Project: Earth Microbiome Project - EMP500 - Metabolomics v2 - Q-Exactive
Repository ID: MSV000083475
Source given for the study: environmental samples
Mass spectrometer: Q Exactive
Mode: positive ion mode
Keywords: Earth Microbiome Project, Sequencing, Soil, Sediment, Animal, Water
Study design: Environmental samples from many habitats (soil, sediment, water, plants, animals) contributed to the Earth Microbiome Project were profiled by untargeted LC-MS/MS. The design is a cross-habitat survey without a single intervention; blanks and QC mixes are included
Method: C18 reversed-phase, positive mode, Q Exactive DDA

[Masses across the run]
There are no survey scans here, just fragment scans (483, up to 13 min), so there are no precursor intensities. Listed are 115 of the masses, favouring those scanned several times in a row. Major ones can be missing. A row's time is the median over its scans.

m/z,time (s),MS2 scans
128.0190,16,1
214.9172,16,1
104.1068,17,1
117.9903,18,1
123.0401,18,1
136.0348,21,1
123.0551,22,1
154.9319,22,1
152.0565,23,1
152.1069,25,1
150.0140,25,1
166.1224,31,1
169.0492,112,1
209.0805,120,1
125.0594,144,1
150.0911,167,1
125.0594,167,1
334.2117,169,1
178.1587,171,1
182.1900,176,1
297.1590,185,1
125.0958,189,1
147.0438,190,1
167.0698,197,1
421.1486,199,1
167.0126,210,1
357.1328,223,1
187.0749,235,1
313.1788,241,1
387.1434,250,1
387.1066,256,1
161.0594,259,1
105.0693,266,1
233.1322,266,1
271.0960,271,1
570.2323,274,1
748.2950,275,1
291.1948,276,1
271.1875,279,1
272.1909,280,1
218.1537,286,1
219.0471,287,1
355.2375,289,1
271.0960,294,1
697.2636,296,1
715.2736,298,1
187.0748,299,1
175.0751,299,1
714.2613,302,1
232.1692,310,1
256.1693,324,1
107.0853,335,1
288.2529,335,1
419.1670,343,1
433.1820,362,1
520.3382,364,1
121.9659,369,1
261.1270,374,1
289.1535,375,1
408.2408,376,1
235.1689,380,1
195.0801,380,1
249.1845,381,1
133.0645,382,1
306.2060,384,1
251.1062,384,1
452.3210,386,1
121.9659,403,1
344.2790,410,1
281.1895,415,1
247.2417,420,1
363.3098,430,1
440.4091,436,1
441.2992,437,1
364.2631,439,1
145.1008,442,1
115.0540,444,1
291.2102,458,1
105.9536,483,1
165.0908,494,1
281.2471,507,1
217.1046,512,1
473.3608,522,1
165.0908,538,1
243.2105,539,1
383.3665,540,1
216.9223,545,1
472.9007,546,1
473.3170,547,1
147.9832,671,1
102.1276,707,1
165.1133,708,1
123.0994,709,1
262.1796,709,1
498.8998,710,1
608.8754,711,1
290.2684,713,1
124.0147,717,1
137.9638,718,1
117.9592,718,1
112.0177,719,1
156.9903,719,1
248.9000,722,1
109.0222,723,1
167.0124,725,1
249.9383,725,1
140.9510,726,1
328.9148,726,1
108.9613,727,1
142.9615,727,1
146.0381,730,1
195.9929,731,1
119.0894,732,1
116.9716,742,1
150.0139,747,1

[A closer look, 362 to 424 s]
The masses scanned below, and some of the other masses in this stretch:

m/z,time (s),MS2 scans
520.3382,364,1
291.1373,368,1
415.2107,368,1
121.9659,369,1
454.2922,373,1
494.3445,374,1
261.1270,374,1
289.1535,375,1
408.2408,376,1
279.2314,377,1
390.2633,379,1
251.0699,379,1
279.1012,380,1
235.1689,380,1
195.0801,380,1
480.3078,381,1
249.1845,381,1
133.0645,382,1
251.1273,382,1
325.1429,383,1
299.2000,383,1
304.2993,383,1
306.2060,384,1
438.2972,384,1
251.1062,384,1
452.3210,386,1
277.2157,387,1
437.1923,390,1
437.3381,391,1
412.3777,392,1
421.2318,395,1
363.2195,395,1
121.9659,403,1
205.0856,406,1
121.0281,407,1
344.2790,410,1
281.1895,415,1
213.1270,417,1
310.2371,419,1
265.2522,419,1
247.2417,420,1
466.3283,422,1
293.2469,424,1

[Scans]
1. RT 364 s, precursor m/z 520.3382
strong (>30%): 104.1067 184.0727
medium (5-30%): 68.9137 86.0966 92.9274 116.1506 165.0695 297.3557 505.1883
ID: Level 3: LPC 18:2 | C26H50NO7P | [M+H]+.
Assigned peaks: 184.0727 = C5H15NO4P+; 165.0695 = C13H9+; 104.1067 = C5H14NO+; 86.0966 = C5H12N+

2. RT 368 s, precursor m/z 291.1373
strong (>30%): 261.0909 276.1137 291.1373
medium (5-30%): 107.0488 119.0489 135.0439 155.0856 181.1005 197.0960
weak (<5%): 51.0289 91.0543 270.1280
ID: Best ion formula, uncertain: C20H19O2+. Confidence 0.66.
Assigned peaks: 291.1373 = precursor; 276.1137 = C19H16O2+•; 261.0909 = C18H13O2+ (C2H6 lost); 197.0960 = C14H13O+ (C6H6O lost); 181.1005 = C14H13+; 155.0856 = C12H11+; 135.0439 = C8H7O2+; 119.0489 = C8H7O+; 107.0488 = C7H7O+; 91.0543 = C7H7+

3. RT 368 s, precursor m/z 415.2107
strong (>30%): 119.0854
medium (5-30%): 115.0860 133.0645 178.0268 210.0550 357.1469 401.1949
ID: The ion is C24H31O6+. Confidence 0.95.
Assigned peaks: 401.1949 = C23H29O6+ (CH2 lost); 133.0645 = C9H9O+; 119.0854 = C9H11+

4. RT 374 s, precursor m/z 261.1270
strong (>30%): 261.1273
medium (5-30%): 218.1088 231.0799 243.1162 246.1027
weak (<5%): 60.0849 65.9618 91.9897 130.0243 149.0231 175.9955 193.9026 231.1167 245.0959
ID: The ion is C19H17O+. Confidence 1.00.
Assigned peaks: 261.1273 = precursor; 246.1027 = C18H14O+•; 245.0959 = C18H13O+ (CH4 lost); 243.1162 = C19H15+ (H2O lost); 231.1167 = C18H15+ (CH2O lost); 231.0799 = C17H11O+ (C2H6 lost); 218.1088 = C17H14+•

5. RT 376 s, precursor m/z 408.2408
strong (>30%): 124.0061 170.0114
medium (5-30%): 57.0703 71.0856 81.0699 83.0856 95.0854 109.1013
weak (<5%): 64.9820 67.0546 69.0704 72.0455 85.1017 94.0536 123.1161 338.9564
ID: C19H38NO6S+; most likely C19H37NO6S as [M+H]+. No structure assigned. Confidence 0.99. Likely class: Carboxylic acids and derivatives.
Assigned peaks: 170.0114 = C3H8NO5S+; 124.0061 = C2H6NO3S+; 109.1013 = C8H13+; 95.0854 = C7H11+; 83.0856 = C6H11+; 81.0699 = C6H9+; 71.0856 = C5H11+; 67.0546 = C5H7+; 57.0703 = C4H9+
Chance of each structure for C19H37NO6S [M+H]+: CCCCCCCCCCCCCCCC(=O)NC(CS(=O)(=O)O)C(=O)O (in silico) 21%; something else 79%

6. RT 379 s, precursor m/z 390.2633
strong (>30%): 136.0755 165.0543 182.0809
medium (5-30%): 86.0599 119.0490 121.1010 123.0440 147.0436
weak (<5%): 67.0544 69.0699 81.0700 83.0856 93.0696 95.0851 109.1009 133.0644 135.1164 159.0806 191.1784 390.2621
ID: Tentatively the lipid FA 14:1 amide of tyrosine (C23H35NO4, [M+H]+). Confidence 0.65.
Assigned peaks: 390.2621 = precursor; 191.1784 = C14H23+; 182.0809 = C9H12NO3+; 165.0543 = C9H9O3+; 147.0436 = C9H7O2+; 136.0755 = C8H10NO+; 123.0440 = C7H7O2+; 121.1010 = C9H13+; 119.0490 = C8H7O+; 86.0599 = C4H8NO+

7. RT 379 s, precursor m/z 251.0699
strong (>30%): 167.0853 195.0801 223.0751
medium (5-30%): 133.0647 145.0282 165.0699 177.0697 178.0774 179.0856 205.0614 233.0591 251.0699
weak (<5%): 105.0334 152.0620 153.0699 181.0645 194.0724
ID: The ion is C16H11O3+. Confidence 1.00.
Assigned peaks: 251.0699 = precursor; 233.0591 = C16H9O2+ (H2O lost); 223.0751 = C15H11O2+ (CO lost); 195.0801 = C14H11O+ (C2O2 lost); 179.0856 = C14H11+ (C2O3 lost); 178.0774 = C14H10+•; 177.0697 = C14H9+ (C2H2O3 lost); 167.0853 = C13H11+ (C3O3 lost); 165.0699 = C13H9+ (C3H2O3 lost); 145.0282 = C9H5O2+

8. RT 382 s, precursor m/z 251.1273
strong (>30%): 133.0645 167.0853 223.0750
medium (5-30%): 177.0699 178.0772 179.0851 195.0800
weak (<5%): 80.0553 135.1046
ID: The ion is C14H19O4+. Confidence 0.99.
Assigned peaks: 179.0851 = C14H11+; 167.0853 = C13H11+; 133.0645 = C9H9O+

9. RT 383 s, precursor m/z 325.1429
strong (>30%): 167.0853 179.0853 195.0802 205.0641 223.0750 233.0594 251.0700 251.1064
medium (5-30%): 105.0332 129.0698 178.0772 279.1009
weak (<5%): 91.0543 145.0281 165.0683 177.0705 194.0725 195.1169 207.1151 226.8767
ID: The ion is C20H21O4+. Confidence 0.99.
Assigned peaks: 279.1009 = C18H15O3+ (C2H6O lost); 251.1064 = C17H15O2+ (C3H6O2 lost); 251.0700 = C16H11O3+ (C4H10O lost); 223.0750 = C15H11O2+; 205.0641 = C15H9O+; 195.0802 = C14H11O+; 179.0853 = C14H11+; 178.0772 = C14H10+•; 177.0705 = C14H9+; 167.0853 = C13H11+; 129.0698 = C10H9+; 105.0332 = C7H5O+; 91.0543 = C7H7+

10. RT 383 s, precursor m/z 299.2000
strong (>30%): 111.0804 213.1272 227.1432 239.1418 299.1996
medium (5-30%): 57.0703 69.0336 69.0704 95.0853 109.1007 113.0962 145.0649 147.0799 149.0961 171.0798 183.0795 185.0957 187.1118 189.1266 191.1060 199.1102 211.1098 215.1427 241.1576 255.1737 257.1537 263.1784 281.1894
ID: The ion is C20H27O2+. Confidence 1.00.
Assigned peaks: 299.1996 = precursor; 281.1894 = C20H25O+ (H2O lost); 263.1784 = C20H23+ (2 H2O lost); 257.1537 = C17H21O2+ (C3H6 lost); 255.1737 = C18H23O+ (C2H4O lost); 241.1576 = C17H21O+ (C3H6O lost); 239.1418 = C17H19O+ (C3H8O lost); 227.1432 = C16H19O+ (C4H8O lost); 215.1427 = C15H19O+ (C5H8O lost); 213.1272 = C15H17O+ (C5H10O lost); 191.1060 = C12H15O2+; 189.1266 = C13H17O+; 187.1118 = C13H15O+; 185.0957 = C13H13O+; 183.0795 = C13H11O+; 171.0798 = C12H11O+; 149.0961 = C10H13O+; 147.0799 = C10H11O+; 145.0649 = C10H9O+; 113.0962 = C7H13O+; 111.0804 = C7H11O+; 109.1007 = C8H13+; 95.0853 = C7H11+; 69.0704 = C5H9+; 69.0336 = C4H5O+; 57.0703 = C4H9+

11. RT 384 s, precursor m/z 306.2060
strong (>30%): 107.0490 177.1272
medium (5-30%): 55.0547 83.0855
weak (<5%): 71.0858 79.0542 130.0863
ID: The ion is C18H28NO3+. Confidence 1.00.
Assigned peaks: 177.1272 = C12H17O+; 107.0490 = C7H7O+; 83.0855 = C6H11+; 55.0547 = C4H7+

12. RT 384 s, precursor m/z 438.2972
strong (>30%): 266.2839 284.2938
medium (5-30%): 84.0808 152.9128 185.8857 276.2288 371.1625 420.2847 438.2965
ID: Probably LPE O-16:1, C21H44NO6P, as [M+H]+. Confidence 0.90.
Assigned peaks: 438.2965 = precursor; 284.2938 = C18H38NO+; 266.2839 = C18H36N+; 84.0808 = C5H10N+

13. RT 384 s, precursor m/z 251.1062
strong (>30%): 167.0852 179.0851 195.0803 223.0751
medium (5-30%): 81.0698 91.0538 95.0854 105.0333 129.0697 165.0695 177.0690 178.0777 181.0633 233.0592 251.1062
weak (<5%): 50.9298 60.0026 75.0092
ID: The ion is C17H15O2+. Confidence 1.00.
Assigned peaks: 251.1062 = precursor; 223.0751 = C15H11O2+ (C2H4 lost); 195.0803 = C14H11O+ (C3H4O lost); 179.0851 = C14H11+ (C3H4O2 lost); 178.0777 = C14H10+•; 177.0690 = C14H9+ (C3H6O2 lost); 167.0852 = C13H11+ (C4H4O2 lost); 165.0695 = C13H9+ (C4H6O2 lost); 129.0697 = C10H9+; 105.0333 = C7H5O+; 91.0538 = C7H7+; 81.0698 = C6H9+

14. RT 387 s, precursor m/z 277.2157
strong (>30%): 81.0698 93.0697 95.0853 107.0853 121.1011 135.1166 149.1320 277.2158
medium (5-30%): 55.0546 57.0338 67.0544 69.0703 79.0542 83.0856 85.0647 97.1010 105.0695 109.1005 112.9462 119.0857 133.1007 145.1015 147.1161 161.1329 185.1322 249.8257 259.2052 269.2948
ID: Lipid FA 18:3;O (C18H30O3, [M+H-H2O]+), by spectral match.
Assigned peaks: 277.2158 = precursor; 259.2052 = C18H27O+ (H2O lost); 161.1329 = C12H17+; 149.1320 = C11H17+; 147.1161 = C11H15+; 145.1015 = C11H13+; 135.1166 = C10H15+; 133.1007 = C10H13+; 121.1011 = C9H13+; 119.0857 = C9H11+; 109.1005 = C8H13+; 107.0853 = C8H11+; 105.0695 = C8H9+; 97.1010 = C7H13+; 95.0853 = C7H11+; 93.0697 = C7H9+; 85.0647 = C5H9O+; 83.0856 = C6H11+; 81.0698 = C6H9+; 79.0542 = C6H7+; 69.0703 = C5H9+; 67.0544 = C5H7+; 55.0546 = C4H7+

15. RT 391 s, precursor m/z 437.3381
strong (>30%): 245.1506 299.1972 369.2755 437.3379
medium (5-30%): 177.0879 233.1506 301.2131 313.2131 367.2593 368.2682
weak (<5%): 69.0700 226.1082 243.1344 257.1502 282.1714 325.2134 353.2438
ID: Best ion formula, uncertain: C28H46NaO2+. This ion alone may not settle the call. Confidence 0.57.
Assigned peaks: 437.3379 = precursor; 369.2755 = C23H38NaO2+ (C5H8 lost); 367.2593 = C23H36NaO2+ (C5H10 lost); 313.2131 = C19H30NaO2+; 301.2131 = C18H30NaO2+; 299.1972 = C18H28NaO2+; 245.1506 = C14H22NaO2+; 233.1506 = C13H22NaO2+; 177.0879 = C9H14NaO2+

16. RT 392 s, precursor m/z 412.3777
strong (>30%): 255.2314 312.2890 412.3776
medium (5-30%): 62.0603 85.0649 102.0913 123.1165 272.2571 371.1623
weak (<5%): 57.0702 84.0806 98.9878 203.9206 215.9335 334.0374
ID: C25H50NO3+; most likely C25H49NO3 as [M+H]+. No structure assigned. Confidence 0.89. Likely class: Fatty Acyls.
Assigned peaks: 412.3776 = precursor; 312.2890 = C19H38NO2+; 272.2571 = C16H34NO2+; 255.2314 = C16H31O2+; 123.1165 = C9H15+; 102.0913 = C5H12NO+; 85.0649 = C5H9O+; 84.0806 = C5H10N+; 62.0603 = C2H8NO+; 57.0702 = C4H9+
Chance of each structure for C25H49NO3 [M+H]+: CCCCCCCCCCCCCC(=O)OCCN1C(C)(C)CC(O)CC1(C)C (in silico) 18%; something else 82%

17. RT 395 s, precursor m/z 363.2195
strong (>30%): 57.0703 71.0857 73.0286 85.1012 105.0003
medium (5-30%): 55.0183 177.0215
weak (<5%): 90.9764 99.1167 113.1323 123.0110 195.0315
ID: Best ion formula, uncertain: C18H35O5S+. Confidence 0.80.
Assigned peaks: 177.0215 = C6H9O4S+; 105.0003 = C3H5O2S+; 85.1012 = C6H13+; 73.0286 = C3H5O2+; 71.0857 = C5H11+; 57.0703 = C4H9+; 55.0183 = C3H3O+
Chance of each structure for C18H34O5S [M+H]+: CCCCCCCCCCCCOC(=O)CCS(=O)CCC(=O)O (in silico) 17%; something else 83%

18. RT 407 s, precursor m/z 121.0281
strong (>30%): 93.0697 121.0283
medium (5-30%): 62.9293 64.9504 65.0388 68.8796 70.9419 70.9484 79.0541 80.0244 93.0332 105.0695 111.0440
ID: The ion is C7H5O2+.

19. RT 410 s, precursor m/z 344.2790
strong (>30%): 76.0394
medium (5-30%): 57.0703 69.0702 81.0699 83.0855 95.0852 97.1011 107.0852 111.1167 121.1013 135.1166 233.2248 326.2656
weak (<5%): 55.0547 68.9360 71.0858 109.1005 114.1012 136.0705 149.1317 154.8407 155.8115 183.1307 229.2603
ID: The ion is C19H38NO4+. Confidence 1.00. Likely class: Carboxylic acids and derivatives.
Assigned peaks: 135.1166 = C10H15+; 121.1013 = C9H13+; 111.1167 = C8H15+; 107.0852 = C8H11+; 97.1011 = C7H13+; 95.0852 = C7H11+; 83.0855 = C6H11+; 81.0699 = C6H9+; 76.0394 = C2H6NO2+; 69.0702 = C5H9+; 57.0703 = C4H9+

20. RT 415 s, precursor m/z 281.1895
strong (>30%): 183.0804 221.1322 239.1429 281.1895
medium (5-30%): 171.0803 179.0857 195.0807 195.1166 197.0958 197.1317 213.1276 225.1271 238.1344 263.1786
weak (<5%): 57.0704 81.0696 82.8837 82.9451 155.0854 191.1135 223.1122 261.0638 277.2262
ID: The ion is C20H25O+. Confidence 1.00.
Assigned peaks: 281.1895 = precursor; 263.1786 = C20H23+ (H2O lost); 239.1429 = C17H19O+ (C3H6 lost); 225.1271 = C16H17O+ (C4H8 lost); 223.1122 = C16H15O+ (C4H10 lost); 221.1322 = C17H17+ (C3H8O lost); 213.1276 = C15H17O+ (C5H8 lost); 197.1317 = C15H17+ (C5H8O lost); 197.0958 = C14H13O+ (C6H12 lost); 195.1166 = C15H15+ (C5H10O lost); 195.0807 = C14H11O+ (C6H14 lost); 183.0804 = C13H11O+ (C7H14 lost); 179.0857 = C14H11+; 171.0803 = C12H11O+

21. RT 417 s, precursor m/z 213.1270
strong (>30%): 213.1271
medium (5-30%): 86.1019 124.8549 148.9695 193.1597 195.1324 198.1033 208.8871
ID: Best ion formula, uncertain: C15H17O+.

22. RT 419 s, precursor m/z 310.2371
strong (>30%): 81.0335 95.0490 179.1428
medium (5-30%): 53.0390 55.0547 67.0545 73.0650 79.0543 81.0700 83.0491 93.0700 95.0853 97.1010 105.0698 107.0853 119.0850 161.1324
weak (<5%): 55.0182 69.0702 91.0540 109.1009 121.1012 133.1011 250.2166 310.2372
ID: The ion is C18H32NO3+. Confidence 0.99.
Assigned peaks: 310.2372 = precursor; 179.1428 = C12H19O+; 161.1324 = C12H17+; 121.1012 = C9H13+; 119.0850 = C9H11+; 107.0853 = C8H11+; 105.0698 = C8H9+; 97.1010 = C7H13+; 95.0853 = C7H11+; 95.0490 = C6H7O+; 93.0700 = C7H9+; 83.0491 = C5H7O+; 81.0700 = C6H9+; 81.0335 = C5H5O+; 79.0543 = C6H7+; 73.0650 = C4H9O+; 67.0545 = C5H7+; 55.0547 = C4H7+; 53.0390 = C4H5+

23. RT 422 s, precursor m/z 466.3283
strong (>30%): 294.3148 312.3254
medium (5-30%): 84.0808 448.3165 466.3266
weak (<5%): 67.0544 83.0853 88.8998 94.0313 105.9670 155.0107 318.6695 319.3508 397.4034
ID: C23H49NO6P+; most likely C23H48NO6P as [M+H]+. No structure assigned. Confidence 0.95. Likely class: Glycerophospholipids.
Assigned peaks: 466.3266 = precursor; 312.3254 = C20H42NO+; 294.3148 = C20H40N+; 84.0808 = C5H10N+

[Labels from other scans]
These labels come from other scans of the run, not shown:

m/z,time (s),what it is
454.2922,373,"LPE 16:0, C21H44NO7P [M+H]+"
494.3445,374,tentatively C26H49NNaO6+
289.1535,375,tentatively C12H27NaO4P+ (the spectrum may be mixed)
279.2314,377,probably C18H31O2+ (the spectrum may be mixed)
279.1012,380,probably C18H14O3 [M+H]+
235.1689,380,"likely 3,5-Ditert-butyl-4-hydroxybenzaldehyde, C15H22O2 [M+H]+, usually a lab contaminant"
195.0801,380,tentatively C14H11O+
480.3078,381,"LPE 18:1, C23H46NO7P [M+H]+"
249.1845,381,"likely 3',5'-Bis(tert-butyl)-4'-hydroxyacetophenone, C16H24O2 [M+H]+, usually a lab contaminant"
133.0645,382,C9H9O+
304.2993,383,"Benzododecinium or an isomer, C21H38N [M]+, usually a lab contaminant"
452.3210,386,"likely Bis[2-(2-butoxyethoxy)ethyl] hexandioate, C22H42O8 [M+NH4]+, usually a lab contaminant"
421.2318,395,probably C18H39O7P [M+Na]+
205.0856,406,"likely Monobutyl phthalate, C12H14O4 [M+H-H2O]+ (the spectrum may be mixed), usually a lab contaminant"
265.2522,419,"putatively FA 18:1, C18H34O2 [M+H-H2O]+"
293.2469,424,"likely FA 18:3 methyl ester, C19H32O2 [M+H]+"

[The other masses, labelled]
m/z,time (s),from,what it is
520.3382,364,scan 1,"LPC 18:2, C26H50NO7P [M+H]+"
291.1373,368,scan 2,tentatively C20H19O2+
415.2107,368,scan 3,C24H31O6+
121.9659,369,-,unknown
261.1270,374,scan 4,C19H17O+
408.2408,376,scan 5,probably C19H37NO6S [M+H]+
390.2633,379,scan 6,"tentatively FA 14:1 amide of tyrosine, C23H35NO4 [M+H]+"
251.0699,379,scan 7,C16H11O3+
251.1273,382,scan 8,C14H19O4+
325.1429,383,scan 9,C20H21O4+
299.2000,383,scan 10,C20H27O2+
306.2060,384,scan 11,C18H28NO3+
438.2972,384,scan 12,"likely LPE O-16:1, C21H44NO6P [M+H]+"
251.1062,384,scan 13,C17H15O2+
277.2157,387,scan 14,"putatively FA 18:3;O, C18H30O3 [M+H-H2O]+"
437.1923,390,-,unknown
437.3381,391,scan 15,tentatively C28H46NaO2+
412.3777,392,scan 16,probably C25H49NO3 [M+H]+
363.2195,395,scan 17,tentatively C18H35O5S+
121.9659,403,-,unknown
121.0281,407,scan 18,probably C7H5O2+
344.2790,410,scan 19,C19H38NO4+
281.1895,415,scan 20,C20H25O+
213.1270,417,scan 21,tentatively C15H17O+
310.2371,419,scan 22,C18H32NO3+
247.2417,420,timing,probably [M+H-2H2O]+ of the molecule that gives 265.2522 (putatively FA 18:1)
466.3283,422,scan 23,probably C23H48NO6P [M+H]+

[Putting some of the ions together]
- At 419 s, 2 masses probably come from one molecule, putatively FA 18:1 (C18H34O2): 265.2522 [M+H-H2O]+ and 247.2417 [M+H-2H2O]+.